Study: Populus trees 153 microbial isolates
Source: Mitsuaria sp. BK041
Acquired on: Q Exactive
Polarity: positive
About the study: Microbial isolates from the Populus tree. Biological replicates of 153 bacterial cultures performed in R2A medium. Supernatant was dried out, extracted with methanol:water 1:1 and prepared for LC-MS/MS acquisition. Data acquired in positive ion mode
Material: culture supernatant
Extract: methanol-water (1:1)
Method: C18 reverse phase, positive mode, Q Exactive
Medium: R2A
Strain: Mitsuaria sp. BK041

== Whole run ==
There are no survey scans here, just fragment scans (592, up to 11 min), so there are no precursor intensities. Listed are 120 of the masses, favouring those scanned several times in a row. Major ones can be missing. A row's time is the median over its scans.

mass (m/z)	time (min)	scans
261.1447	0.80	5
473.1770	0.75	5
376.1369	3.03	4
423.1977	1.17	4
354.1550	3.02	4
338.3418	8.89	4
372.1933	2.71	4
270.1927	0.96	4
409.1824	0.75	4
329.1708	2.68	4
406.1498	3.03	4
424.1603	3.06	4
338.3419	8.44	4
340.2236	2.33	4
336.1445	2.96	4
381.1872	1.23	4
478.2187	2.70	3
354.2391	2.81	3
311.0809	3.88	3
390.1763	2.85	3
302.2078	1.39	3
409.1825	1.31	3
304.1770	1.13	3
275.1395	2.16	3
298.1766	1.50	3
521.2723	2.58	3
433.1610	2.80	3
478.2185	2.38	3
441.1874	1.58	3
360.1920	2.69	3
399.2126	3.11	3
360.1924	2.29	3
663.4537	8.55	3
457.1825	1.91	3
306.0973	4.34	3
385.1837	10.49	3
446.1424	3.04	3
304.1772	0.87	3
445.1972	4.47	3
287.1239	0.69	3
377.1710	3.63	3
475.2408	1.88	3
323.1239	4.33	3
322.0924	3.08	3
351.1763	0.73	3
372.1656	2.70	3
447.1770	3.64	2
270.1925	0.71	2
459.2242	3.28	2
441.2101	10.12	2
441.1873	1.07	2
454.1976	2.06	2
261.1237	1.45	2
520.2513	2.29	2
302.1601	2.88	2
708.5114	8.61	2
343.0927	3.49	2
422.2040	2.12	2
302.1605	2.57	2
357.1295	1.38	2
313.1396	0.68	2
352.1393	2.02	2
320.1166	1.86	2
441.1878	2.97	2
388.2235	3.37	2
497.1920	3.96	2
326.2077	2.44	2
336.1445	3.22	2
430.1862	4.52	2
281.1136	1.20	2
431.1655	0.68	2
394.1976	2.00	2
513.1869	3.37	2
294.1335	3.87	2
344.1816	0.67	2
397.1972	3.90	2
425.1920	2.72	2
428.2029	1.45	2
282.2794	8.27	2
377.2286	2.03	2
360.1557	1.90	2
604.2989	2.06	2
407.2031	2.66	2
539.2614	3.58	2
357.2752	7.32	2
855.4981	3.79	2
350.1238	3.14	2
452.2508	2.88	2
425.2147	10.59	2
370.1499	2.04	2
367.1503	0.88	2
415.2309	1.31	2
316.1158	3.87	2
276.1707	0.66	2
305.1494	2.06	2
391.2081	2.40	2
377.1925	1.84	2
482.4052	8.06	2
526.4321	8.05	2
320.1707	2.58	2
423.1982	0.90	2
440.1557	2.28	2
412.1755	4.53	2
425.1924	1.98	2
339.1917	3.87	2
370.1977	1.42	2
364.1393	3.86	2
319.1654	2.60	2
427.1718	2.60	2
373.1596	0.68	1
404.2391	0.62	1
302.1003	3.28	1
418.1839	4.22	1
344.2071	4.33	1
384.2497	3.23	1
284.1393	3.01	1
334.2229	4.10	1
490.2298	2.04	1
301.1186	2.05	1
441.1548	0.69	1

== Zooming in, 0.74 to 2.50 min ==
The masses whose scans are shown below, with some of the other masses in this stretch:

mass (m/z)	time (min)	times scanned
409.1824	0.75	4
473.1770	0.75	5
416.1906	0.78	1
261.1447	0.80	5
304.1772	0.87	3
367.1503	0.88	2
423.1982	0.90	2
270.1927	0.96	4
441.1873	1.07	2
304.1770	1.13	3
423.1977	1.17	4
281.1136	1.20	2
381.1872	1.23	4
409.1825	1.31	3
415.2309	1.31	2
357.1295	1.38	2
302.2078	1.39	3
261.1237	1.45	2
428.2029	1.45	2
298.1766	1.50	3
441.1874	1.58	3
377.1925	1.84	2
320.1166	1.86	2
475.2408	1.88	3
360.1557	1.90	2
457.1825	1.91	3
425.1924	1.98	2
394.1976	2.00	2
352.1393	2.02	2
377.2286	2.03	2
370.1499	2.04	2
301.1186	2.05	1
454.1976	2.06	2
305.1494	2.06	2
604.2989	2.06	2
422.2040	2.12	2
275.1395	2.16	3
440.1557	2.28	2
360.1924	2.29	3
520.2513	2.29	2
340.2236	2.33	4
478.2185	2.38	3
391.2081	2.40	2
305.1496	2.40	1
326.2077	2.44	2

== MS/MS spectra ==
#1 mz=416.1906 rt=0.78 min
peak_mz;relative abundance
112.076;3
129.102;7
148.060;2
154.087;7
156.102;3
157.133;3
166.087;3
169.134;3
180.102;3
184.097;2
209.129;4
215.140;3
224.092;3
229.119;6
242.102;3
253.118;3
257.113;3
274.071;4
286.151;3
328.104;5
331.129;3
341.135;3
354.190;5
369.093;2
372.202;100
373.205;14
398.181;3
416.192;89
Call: Small ions: 154.087 C8H12NO2+, 129.102 C6H13N2O+. No confident formula. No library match.

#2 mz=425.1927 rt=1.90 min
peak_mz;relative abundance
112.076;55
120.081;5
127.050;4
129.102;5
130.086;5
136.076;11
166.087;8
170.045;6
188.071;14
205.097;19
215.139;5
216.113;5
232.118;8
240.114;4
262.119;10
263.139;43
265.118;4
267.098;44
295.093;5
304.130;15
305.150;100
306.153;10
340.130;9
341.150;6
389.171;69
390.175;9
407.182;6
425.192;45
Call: Likely formula C20H28N2O8 ([M+H]+, ion C20H29N2O8+). Estimated probability 0.95.
Peak assignments: m/z 112.076 C6H10NO+; m/z 127.050 C5H7N2O2+; m/z 129.102 C6H13N2O+; m/z 130.086 C6H12NO2+; m/z 136.076 C8H10NO+; m/z 166.087 C9H12NO2+; m/z 170.045 C7H8NO4+; m/z 188.071 C11H10NO2+; m/z 205.097 C11H13N2O2+; m/z 215.139 C10H19N2O3+; m/z 232.118 C10H18NO5+; m/z 263.139 C14H19N2O3+; m/z 265.118 C13H17N2O4+; m/z 267.098 C12H15N2O5+; m/z 295.093 C13H15N2O6+; m/z 304.130 C17H20O5+•; m/z 305.150 C16H21N2O4+; m/z 341.150 C19H21N2O4+; m/z 389.171 C20H25N2O6+ (2 H2O lost); m/z 407.182 C20H27N2O7+ (H2O lost); m/z 425.192 C20H29N2O8+ (precursor)

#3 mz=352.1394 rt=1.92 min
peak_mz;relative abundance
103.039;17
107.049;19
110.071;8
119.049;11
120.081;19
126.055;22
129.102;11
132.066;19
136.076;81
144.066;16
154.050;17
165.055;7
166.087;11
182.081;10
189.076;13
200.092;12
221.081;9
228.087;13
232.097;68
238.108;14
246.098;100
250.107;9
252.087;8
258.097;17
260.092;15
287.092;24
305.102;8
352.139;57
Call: Ion formula C17H22NO7+; adduct and structure open. Estimated probability 0.99.
Peak assignments: m/z 103.039 C4H7O3+; m/z 107.049 C7H7O+; m/z 119.049 C8H7O+; m/z 126.055 C6H8NO2+; m/z 132.066 C5H10NO3+; m/z 136.076 C8H10NO+; m/z 144.066 C6H10NO3+; m/z 154.050 C7H8NO3+; m/z 165.055 C9H9O3+; m/z 166.087 C9H12NO2+; m/z 182.081 C9H12NO3+; m/z 189.076 C8H13O5+; m/z 200.092 C9H14NO4+; m/z 221.081 C12H13O4+; m/z 228.087 C10H14NO5+; m/z 232.097 C13H14NO3+; m/z 238.108 C12H16NO4+; m/z 246.098 C10H16NO6+; m/z 250.107 C13H16NO4+; m/z 252.087 C12H14NO5+; m/z 258.097 C11H16NO6+ (C6H6O lost); m/z 260.092 C14H14NO4+ (C3H8O3 lost); m/z 287.092 C16H15O5+; m/z 305.102 C16H17O6+ (CH5NO lost); m/z 352.139 C17H22NO7+ (precursor)

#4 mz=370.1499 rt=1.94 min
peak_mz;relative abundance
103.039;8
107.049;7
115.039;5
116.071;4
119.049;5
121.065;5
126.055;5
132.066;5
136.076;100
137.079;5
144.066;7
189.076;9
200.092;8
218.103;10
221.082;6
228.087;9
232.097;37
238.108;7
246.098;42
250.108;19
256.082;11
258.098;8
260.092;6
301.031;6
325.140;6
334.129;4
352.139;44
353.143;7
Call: Ion formula C17H24NO8+; adduct and structure open. Estimated probability 0.99.
Peak assignments: m/z 103.039 C4H7O3+; m/z 107.049 C7H7O+; m/z 115.039 C5H7O3+; m/z 116.071 C5H10NO2+; m/z 119.049 C8H7O+; m/z 121.065 C8H9O+; m/z 126.055 C6H8NO2+; m/z 132.066 C5H10NO3+; m/z 136.076 C8H10NO+; m/z 144.066 C6H10NO3+; m/z 189.076 C8H13O5+; m/z 200.092 C9H14NO4+; m/z 218.103 C9H16NO5+; m/z 221.082 C12H13O4+; m/z 228.087 C10H14NO5+; m/z 232.097 C13H14NO3+; m/z 238.108 C12H16NO4+; m/z 246.098 C10H16NO6+; m/z 250.108 C13H16NO4+; m/z 256.082 C11H14NO6+; m/z 258.098 C11H16NO6+; m/z 260.092 C14H14NO4+; m/z 334.129 C17H20NO6+ (2 H2O lost); m/z 352.139 C17H22NO7+ (H2O lost)

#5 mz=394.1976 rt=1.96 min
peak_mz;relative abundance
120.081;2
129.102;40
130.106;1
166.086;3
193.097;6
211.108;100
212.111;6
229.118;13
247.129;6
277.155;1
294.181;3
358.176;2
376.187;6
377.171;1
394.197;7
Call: Likely formula C19H27N3O6 ([M+H]+, ion C19H28N3O6+). Estimated probability 1.00.
Peak assignments: m/z 129.102 C6H13N2O+; m/z 193.097 C10H13N2O2+; m/z 211.108 C10H15N2O3+; m/z 229.118 C10H17N2O4+; m/z 247.129 C10H19N2O5+; m/z 376.187 C19H26N3O5+ (H2O lost); m/z 394.197 C19H28N3O6+ (precursor)
Ranked candidates for C19H27N3O6 [M+H]+: NCCCCC(NC(=O)CCC(=O)O)C(=O)NC(Cc1ccccc1)C(=O)O (in silico) (21%); something else (79%)

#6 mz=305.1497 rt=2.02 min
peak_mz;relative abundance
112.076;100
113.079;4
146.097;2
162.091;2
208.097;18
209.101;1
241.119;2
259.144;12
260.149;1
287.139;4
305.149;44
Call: Ion formula C16H21N2O4+; adduct and structure open. May be an in-source fragment. Estimated probability 0.98.
Peak assignments: m/z 112.076 C6H10NO+; m/z 208.097 C11H14NO3+ (C5H7NO lost); m/z 259.144 C15H19N2O2+ (CH2O2 lost); m/z 287.139 C16H19N2O3+ (H2O lost); m/z 305.149 C16H21N2O4+ (precursor)

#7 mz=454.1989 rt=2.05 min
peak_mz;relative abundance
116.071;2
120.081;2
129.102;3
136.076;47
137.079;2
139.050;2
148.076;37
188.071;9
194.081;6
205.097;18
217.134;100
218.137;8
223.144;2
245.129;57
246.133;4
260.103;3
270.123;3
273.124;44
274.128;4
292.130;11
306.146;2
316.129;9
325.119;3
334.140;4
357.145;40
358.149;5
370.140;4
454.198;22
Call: Likely formula C24H27N3O6 ([M+H]+, ion C24H28N3O6+). Estimated probability 0.95.
Peak assignments: m/z 136.076 C8H10NO+; m/z 148.076 C9H10NO+; m/z 188.071 C11H10NO2+; m/z 194.081 C10H12NO3+; m/z 205.097 C11H13N2O2+; m/z 217.134 C13H17N2O+; m/z 245.129 C14H17N2O2+; m/z 273.124 C15H17N2O3+; m/z 292.130 C14H18N3O4+; m/z 316.129 C16H18N3O4+; m/z 334.140 C16H20N3O5+; m/z 357.145 C19H21N2O5+ (C5H7NO lost); m/z 454.198 C24H28N3O6+ (precursor)

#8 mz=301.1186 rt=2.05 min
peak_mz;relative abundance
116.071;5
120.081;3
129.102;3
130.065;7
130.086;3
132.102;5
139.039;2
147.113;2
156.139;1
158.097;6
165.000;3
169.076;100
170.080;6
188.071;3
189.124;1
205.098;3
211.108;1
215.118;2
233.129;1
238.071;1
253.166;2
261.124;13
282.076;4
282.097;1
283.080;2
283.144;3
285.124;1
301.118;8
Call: Likely formula C16H16N2O4 ([M+H]+, ion C16H17N2O4+). Estimated probability 0.77.
Peak assignments: m/z 116.071 C5H10NO2+; m/z 130.065 C9H8N+; m/z 158.097 C11H12N+; m/z 169.076 C11H9N2+; m/z 301.118 C16H17N2O4+ (precursor)
Ranked candidates for C16H16N2O4 [M+H]+: OCC1OC(n2cnc3cc4ccccc4cc32)C(O)C1O (9%); OCC1OC(n2cnc3c4ccccc4ccc32)C(O)C1O (7%); something else (84%)

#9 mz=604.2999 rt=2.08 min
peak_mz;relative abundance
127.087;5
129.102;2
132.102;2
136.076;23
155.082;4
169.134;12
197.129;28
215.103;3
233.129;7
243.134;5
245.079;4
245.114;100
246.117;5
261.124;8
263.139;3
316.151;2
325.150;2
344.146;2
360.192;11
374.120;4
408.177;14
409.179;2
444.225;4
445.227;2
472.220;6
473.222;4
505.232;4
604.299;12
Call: Likely formula C29H41N5O9 ([M+H]+, ion C29H42N5O9+). Estimated probability 0.98.
Peak assignments: m/z 127.087 C6H11N2O+; m/z 136.076 C8H10NO+; m/z 169.134 C9H17N2O+; m/z 197.129 C10H17N2O2+; m/z 233.129 C13H17N2O2+; m/z 243.134 C11H19N2O4+; m/z 245.114 C10H17N2O5+; m/z 261.124 C14H17N2O3+; m/z 360.192 C19H26N3O4+; m/z 374.120 C14H20N3O9+; m/z 408.177 C19H26N3O7+; m/z 472.220 C23H30N5O6+; m/z 604.299 C29H42N5O9+ (precursor)
Ranked candidates for C29H41N5O9 [M+H]+: CC(C)C(N)C(=O)N1CCCC1C(=O)NC(Cc1ccc(O)cc1)C(=O)N1CCCC1C(=O)NC(CCC(=O)O)C(=O)O (in silico) (22%); something else (78%)

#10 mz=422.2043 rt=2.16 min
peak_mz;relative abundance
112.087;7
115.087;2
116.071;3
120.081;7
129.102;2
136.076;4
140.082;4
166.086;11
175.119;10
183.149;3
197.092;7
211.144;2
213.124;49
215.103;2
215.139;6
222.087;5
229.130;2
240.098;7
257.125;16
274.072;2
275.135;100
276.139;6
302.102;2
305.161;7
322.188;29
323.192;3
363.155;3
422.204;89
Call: Likely formula C19H27N5O6 ([M+H]+, ion C19H28N5O6+). Estimated probability 1.00.
Peak assignments: m/z 112.087 C5H10N3+; m/z 140.082 C6H10N3O+; m/z 166.086 C9H12NO2+; m/z 175.119 C6H15N4O2+; m/z 197.092 C9H13N2O3+; m/z 213.124 C10H17N2O3+; m/z 215.139 C10H19N2O3+; m/z 222.087 C10H12N3O3+; m/z 240.098 C10H14N3O4+; m/z 257.125 C10H17N4O4+; m/z 275.135 C10H19N4O5+; m/z 305.161 C15H21N4O3+; m/z 322.188 C15H24N5O3+; m/z 422.204 C19H28N5O6+ (precursor)

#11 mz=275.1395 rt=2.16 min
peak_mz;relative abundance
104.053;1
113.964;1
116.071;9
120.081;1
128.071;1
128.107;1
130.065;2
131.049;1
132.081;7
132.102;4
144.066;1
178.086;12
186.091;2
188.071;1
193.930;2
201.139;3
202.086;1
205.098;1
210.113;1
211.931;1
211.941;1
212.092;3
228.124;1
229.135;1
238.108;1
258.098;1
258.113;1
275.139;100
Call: Ion formula C15H19N2O3+; adduct and structure open. Estimated probability 0.99.
Peak assignments: m/z 116.071 C5H10NO2+; m/z 128.071 C6H10NO2+; m/z 128.107 C7H14NO+; m/z 130.065 C9H8N+; m/z 131.049 C9H7O+; m/z 132.081 C9H10N+; m/z 132.102 C6H14NO2+; m/z 144.066 C6H10NO3+; m/z 178.086 C10H12NO2+ (C5H7NO lost); m/z 186.091 C12H12NO+ (C3H7NO2 lost); m/z 188.071 C11H10NO2+ (C4H9NO lost); m/z 201.139 C13H17N2+ (C2H2O3 lost); m/z 202.086 C12H12NO2+ (C3H7NO lost); m/z 205.098 C11H13N2O2+ (C4H6O lost); m/z 210.113 C11H16NO3+ (C4H3N lost); m/z 258.113 C15H16NO3+ (NH3 lost); m/z 275.139 C15H19N2O3+ (precursor)

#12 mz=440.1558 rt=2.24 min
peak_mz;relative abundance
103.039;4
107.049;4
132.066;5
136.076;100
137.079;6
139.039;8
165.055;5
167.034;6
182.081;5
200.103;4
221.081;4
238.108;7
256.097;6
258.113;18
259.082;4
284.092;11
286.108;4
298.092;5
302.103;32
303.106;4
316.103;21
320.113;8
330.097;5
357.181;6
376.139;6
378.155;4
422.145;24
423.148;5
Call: Ion formula C20H26NO10+; adduct and structure open. Estimated probability 0.95.
Peak assignments: m/z 132.066 C5H10NO3+; m/z 136.076 C8H10NO+; m/z 139.039 C7H7O3+; m/z 165.055 C9H9O3+; m/z 167.034 C8H7O4+; m/z 182.081 C9H12NO3+; m/z 238.108 C12H16NO4+; m/z 256.097 C15H14NO3+; m/z 258.113 C15H16NO3+; m/z 259.082 C11H15O7+; m/z 298.092 C13H16NO7+; m/z 302.103 C16H16NO5+; m/z 316.103 C13H18NO8+; m/z 320.113 C16H18NO6+; m/z 330.097 C17H16NO6+; m/z 376.139 C19H22NO7+ (CH2O2 + H2O lost); m/z 422.145 C20H24NO9+ (H2O lost)

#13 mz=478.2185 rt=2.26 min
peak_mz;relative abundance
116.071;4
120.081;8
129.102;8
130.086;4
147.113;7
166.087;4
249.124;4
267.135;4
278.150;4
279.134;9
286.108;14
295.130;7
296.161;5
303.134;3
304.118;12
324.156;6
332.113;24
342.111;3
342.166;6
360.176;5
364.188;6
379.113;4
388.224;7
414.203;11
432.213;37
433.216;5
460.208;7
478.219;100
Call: Likely formula C23H31N3O8 ([M+H]+, ion C23H32N3O8+). Estimated probability 0.94.
Peak assignments: m/z 116.071 C5H10NO2+; m/z 129.102 C6H13N2O+; m/z 130.086 C6H12NO2+; m/z 147.113 C6H15N2O2+; m/z 166.087 C9H12NO2+; m/z 249.124 C13H17N2O3+; m/z 267.135 C13H19N2O4+; m/z 278.150 C14H20N3O3+; m/z 279.134 C14H19N2O4+; m/z 286.108 C16H16NO4+; m/z 295.130 C14H19N2O5+; m/z 296.161 C14H22N3O4+; m/z 303.134 C16H19N2O4+; m/z 304.118 C16H18NO5+; m/z 324.156 C15H22N3O5+; m/z 332.113 C17H18NO6+; m/z 342.166 C15H24N3O6+; m/z 360.176 C15H26N3O7+; m/z 364.188 C18H26N3O5+; m/z 379.113 C17H19N2O8+ (C6H13N lost); m/z 388.224 C21H30N3O4+ (C2H2O4 lost); m/z 414.203 C22H28N3O5+ (CH2O2 + H2O lost); m/z 432.213 C22H30N3O6+ (CH2O2 lost); m/z 460.208 C23H30N3O7+ (H2O lost); m/z 478.219 C23H32N3O8+ (precursor)

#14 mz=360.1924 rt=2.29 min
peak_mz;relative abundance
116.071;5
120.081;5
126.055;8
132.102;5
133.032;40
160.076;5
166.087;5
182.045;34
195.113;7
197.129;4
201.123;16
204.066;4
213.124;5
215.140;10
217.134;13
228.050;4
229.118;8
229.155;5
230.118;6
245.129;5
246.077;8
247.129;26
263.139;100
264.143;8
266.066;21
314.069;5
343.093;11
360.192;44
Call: Likely formula C19H25N3O4 ([M+H]+, ion C19H26N3O4+). Estimated probability 0.90. Likely class: Polypeptides.
Peak assignments: m/z 116.071 C5H10NO2+; m/z 126.055 C6H8NO2+; m/z 132.102 C6H14NO2+; m/z 160.076 C10H10NO+; m/z 166.087 C9H12NO2+; m/z 182.045 C8H8NO4+; m/z 195.113 C10H15N2O2+; m/z 201.123 C9H17N2O3+; m/z 204.066 C11H10NO3+; m/z 213.124 C10H17N2O3+; m/z 215.140 C10H19N2O3+; m/z 217.134 C13H17N2O+; m/z 229.118 C10H17N2O4+; m/z 229.155 C11H21N2O3+; m/z 230.118 C14H16NO2+; m/z 245.129 C14H17N2O2+; m/z 263.139 C14H19N2O3+ (C5H7NO lost); m/z 360.192 C19H26N3O4+ (precursor)
Ranked candidates for C19H25N3O4 [M+H]+: Pro-Pro-Phe, O=C(O)C(Cc1ccccc1)NC(=O)C1CCCN1C(=O)C1CCCN1 (54%); Pro-Phe-Pro, O=C(NC(Cc1ccccc1)C(=O)N1CCCC1C(=O)O)C1CCCN1 (7%); Phe-Pro-Pro, NC(Cc1ccccc1)C(=O)N1CCCC1C(=O)N1CCCC1C(=O)O (3%); something else (36%)

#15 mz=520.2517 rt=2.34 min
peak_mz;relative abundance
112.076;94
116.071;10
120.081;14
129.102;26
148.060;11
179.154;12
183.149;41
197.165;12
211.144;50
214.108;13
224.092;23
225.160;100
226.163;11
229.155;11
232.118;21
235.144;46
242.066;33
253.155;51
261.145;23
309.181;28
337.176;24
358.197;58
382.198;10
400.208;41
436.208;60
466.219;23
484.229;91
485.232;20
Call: Likely formula C22H37N3O11 ([M+H]+, ion C22H38N3O11+). Estimated probability 0.96.
Peak assignments: m/z 112.076 C6H10NO+; m/z 116.071 C5H10NO2+; m/z 129.102 C6H13N2O+; m/z 148.060 C5H10NO4+; m/z 179.154 C11H19N2+; m/z 183.149 C10H19N2O+; m/z 197.165 C11H21N2O+; m/z 211.144 C11H19N2O2+; m/z 214.108 C10H16NO4+; m/z 224.092 C11H14NO4+; m/z 225.160 C12H21N2O2+; m/z 229.155 C11H21N2O3+; m/z 232.118 C10H18NO5+; m/z 235.144 C13H19N2O2+; m/z 242.066 C10H12NO6+; m/z 253.155 C13H21N2O3+; m/z 261.145 C11H21N2O5+; m/z 309.181 C16H25N2O4+; m/z 337.176 C17H25N2O5+; m/z 358.197 C16H28N3O6+; m/z 382.198 C18H28N3O6+; m/z 400.208 C18H30N3O7+; m/z 436.208 C21H30N3O7+; m/z 466.219 C22H32N3O8+ (3 H2O lost); m/z 484.229 C22H34N3O9+ (2 H2O lost)

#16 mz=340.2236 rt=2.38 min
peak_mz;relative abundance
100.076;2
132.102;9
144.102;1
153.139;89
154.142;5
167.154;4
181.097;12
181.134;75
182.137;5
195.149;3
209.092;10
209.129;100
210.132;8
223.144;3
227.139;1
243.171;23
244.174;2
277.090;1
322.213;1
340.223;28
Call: Likely formula C17H29N3O4 ([M+H]+, ion C17H30N3O4+). Estimated probability 0.98.
Peak assignments: m/z 132.102 C6H14NO2+; m/z 153.139 C9H17N2+; m/z 181.097 C9H13N2O2+; m/z 181.134 C10H17N2O+; m/z 209.092 C10H13N2O3+; m/z 209.129 C11H17N2O2+; m/z 243.171 C12H23N2O3+ (C5H7NO lost); m/z 340.223 C17H30N3O4+ (precursor)

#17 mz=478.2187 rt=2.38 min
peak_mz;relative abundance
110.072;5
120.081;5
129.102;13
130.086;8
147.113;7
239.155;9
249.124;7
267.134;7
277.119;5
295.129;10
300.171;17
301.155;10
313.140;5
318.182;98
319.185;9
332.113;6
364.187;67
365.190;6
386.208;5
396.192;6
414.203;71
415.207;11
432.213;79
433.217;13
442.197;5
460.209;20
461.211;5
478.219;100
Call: Likely formula C23H31N3O8 ([M+H]+, ion C23H32N3O8+). Estimated probability 0.95.
Peak assignments: m/z 110.072 C5H8N3+; m/z 129.102 C6H13N2O+; m/z 130.086 C6H12NO2+; m/z 147.113 C6H15N2O2+; m/z 239.155 C16H19N2+; m/z 249.124 C13H17N2O3+; m/z 267.134 C13H19N2O4+; m/z 277.119 C14H17N2O4+; m/z 295.129 C14H19N2O5+; m/z 300.171 C17H22N3O2+; m/z 301.155 C17H21N2O3+; m/z 313.140 C14H21N2O6+; m/z 318.182 C17H24N3O3+; m/z 332.113 C17H18NO6+; m/z 364.187 C18H26N3O5+; m/z 386.208 C21H28N3O4+ (C2H4O4 lost); m/z 396.192 C22H26N3O4+; m/z 414.203 C22H28N3O5+ (CH2O2 + H2O lost); m/z 432.213 C22H30N3O6+ (CH2O2 lost); m/z 442.197 C23H28N3O6+ (2 H2O lost); m/z 460.209 C23H30N3O7+ (H2O lost); m/z 478.219 C23H32N3O8+ (precursor)

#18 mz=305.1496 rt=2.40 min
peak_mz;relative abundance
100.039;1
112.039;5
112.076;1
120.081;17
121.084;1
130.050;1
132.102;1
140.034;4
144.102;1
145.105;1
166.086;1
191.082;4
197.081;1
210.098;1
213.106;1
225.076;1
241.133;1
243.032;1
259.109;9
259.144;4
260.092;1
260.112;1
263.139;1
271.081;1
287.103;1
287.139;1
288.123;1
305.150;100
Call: Tentative composition C16H21N2O4+. May be an in-source fragment. Estimated probability 0.63.
Peak assignments: m/z 112.039 C5H6NO2+; m/z 112.076 C6H10NO+; m/z 130.050 C5H8NO3+; m/z 132.102 C6H14NO2+; m/z 140.034 C6H6NO3+; m/z 144.102 C7H14NO2+; m/z 166.086 C9H12NO2+; m/z 191.082 C10H11N2O2+; m/z 197.081 C10H13O4+; m/z 241.133 C15H17N2O+ (CH2O2 + H2O lost); m/z 259.109 C14H15N2O3+ (C2H6O lost); m/z 259.144 C15H19N2O2+ (CH2O2 lost); m/z 260.092 C14H14NO4+ (C2H7N lost); m/z 263.139 C14H19N2O3+ (C2H2O lost); m/z 287.139 C16H19N2O3+ (H2O lost); m/z 288.123 C16H18NO4+ (NH3 lost); m/z 305.150 C16H21N2O4+ (precursor)

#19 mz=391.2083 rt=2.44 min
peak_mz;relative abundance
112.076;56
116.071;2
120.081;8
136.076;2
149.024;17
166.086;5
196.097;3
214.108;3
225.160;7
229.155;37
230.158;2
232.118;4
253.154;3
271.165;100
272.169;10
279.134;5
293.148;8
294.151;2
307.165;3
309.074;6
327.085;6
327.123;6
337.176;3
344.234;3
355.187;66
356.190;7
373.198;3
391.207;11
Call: Likely formula C17H30N2O8 ([M+H]+, ion C17H31N2O8+). Estimated probability 0.90.
Peak assignments: m/z 112.076 C6H10NO+; m/z 149.024 C8H5O3+; m/z 166.086 C9H12NO2+; m/z 225.160 C12H21N2O2+; m/z 229.155 C11H21N2O3+; m/z 232.118 C10H18NO5+; m/z 271.165 C13H23N2O4+; m/z 279.134 C14H19N2O4+; m/z 355.187 C17H27N2O6+ (2 H2O lost); m/z 391.207 C17H31N2O8+ (precursor)

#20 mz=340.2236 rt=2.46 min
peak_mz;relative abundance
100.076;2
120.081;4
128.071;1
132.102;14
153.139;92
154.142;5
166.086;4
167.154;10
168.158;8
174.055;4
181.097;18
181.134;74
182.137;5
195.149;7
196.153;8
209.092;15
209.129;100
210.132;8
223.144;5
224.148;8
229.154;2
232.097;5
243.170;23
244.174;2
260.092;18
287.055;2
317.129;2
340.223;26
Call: Likely formula C17H29N3O4 ([M+H]+, ion C17H30N3O4+). Estimated probability 0.97.
Peak assignments: m/z 132.102 C6H14NO2+; m/z 153.139 C9H17N2+; m/z 167.154 C10H19N2+; m/z 174.055 C10H8NO2+; m/z 181.097 C9H13N2O2+; m/z 181.134 C10H17N2O+; m/z 195.149 C11H19N2O+; m/z 209.092 C10H13N2O3+; m/z 209.129 C11H17N2O2+; m/z 223.144 C12H19N2O2+; m/z 243.170 C12H23N2O3+ (C5H7NO lost); m/z 340.223 C17H30N3O4+ (precursor)

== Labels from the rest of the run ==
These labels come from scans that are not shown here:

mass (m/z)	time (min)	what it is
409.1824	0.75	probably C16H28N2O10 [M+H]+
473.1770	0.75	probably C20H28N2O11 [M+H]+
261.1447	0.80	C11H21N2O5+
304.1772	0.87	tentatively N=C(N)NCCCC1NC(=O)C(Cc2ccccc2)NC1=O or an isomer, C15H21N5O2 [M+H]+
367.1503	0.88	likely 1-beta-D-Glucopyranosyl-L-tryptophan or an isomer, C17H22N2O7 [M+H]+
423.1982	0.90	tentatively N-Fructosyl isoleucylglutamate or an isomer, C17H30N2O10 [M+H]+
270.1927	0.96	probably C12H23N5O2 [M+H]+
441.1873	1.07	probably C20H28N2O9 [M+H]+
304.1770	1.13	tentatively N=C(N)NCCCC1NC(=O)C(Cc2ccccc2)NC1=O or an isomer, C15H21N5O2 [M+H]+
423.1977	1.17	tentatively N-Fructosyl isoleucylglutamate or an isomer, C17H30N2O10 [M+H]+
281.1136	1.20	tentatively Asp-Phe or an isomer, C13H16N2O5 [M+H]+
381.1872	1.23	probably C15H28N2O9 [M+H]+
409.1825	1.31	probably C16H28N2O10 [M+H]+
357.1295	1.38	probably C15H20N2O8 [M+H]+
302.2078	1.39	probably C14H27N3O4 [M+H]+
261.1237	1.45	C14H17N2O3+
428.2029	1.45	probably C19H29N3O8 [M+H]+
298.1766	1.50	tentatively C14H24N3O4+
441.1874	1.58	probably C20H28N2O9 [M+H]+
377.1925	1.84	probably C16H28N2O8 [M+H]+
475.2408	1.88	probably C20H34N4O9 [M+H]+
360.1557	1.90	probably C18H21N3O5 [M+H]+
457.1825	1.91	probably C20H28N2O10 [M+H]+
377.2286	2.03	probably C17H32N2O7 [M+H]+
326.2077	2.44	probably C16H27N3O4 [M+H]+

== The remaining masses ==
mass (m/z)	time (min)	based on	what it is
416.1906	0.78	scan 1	unassigned
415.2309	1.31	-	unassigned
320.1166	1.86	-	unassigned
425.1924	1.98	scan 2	probably C20H28N2O8 [M+H]+
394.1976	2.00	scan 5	probably C19H27N3O6 [M+H]+
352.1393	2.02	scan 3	C17H22NO7+
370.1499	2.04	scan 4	C17H24NO8+
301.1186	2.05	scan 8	probably C16H16N2O4 [M+H]+
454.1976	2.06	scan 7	probably C24H27N3O6 [M+H]+
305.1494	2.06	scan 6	C16H21N2O4+
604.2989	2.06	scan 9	probably C29H41N5O9 [M+H]+
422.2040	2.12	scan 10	probably C19H27N5O6 [M+H]+
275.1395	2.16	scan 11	C15H19N2O3+
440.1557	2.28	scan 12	C20H26NO10+
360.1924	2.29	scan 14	probably C19H25N3O4 [M+H]+
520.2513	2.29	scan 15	probably C22H37N3O11 [M+H]+
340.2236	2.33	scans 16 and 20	probably C17H29N3O4 [M+H]+
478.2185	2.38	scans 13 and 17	probably C23H31N3O8 [M+H]+
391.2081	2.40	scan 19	probably C17H30N2O8 [M+H]+
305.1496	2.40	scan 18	tentatively C16H21N2O4+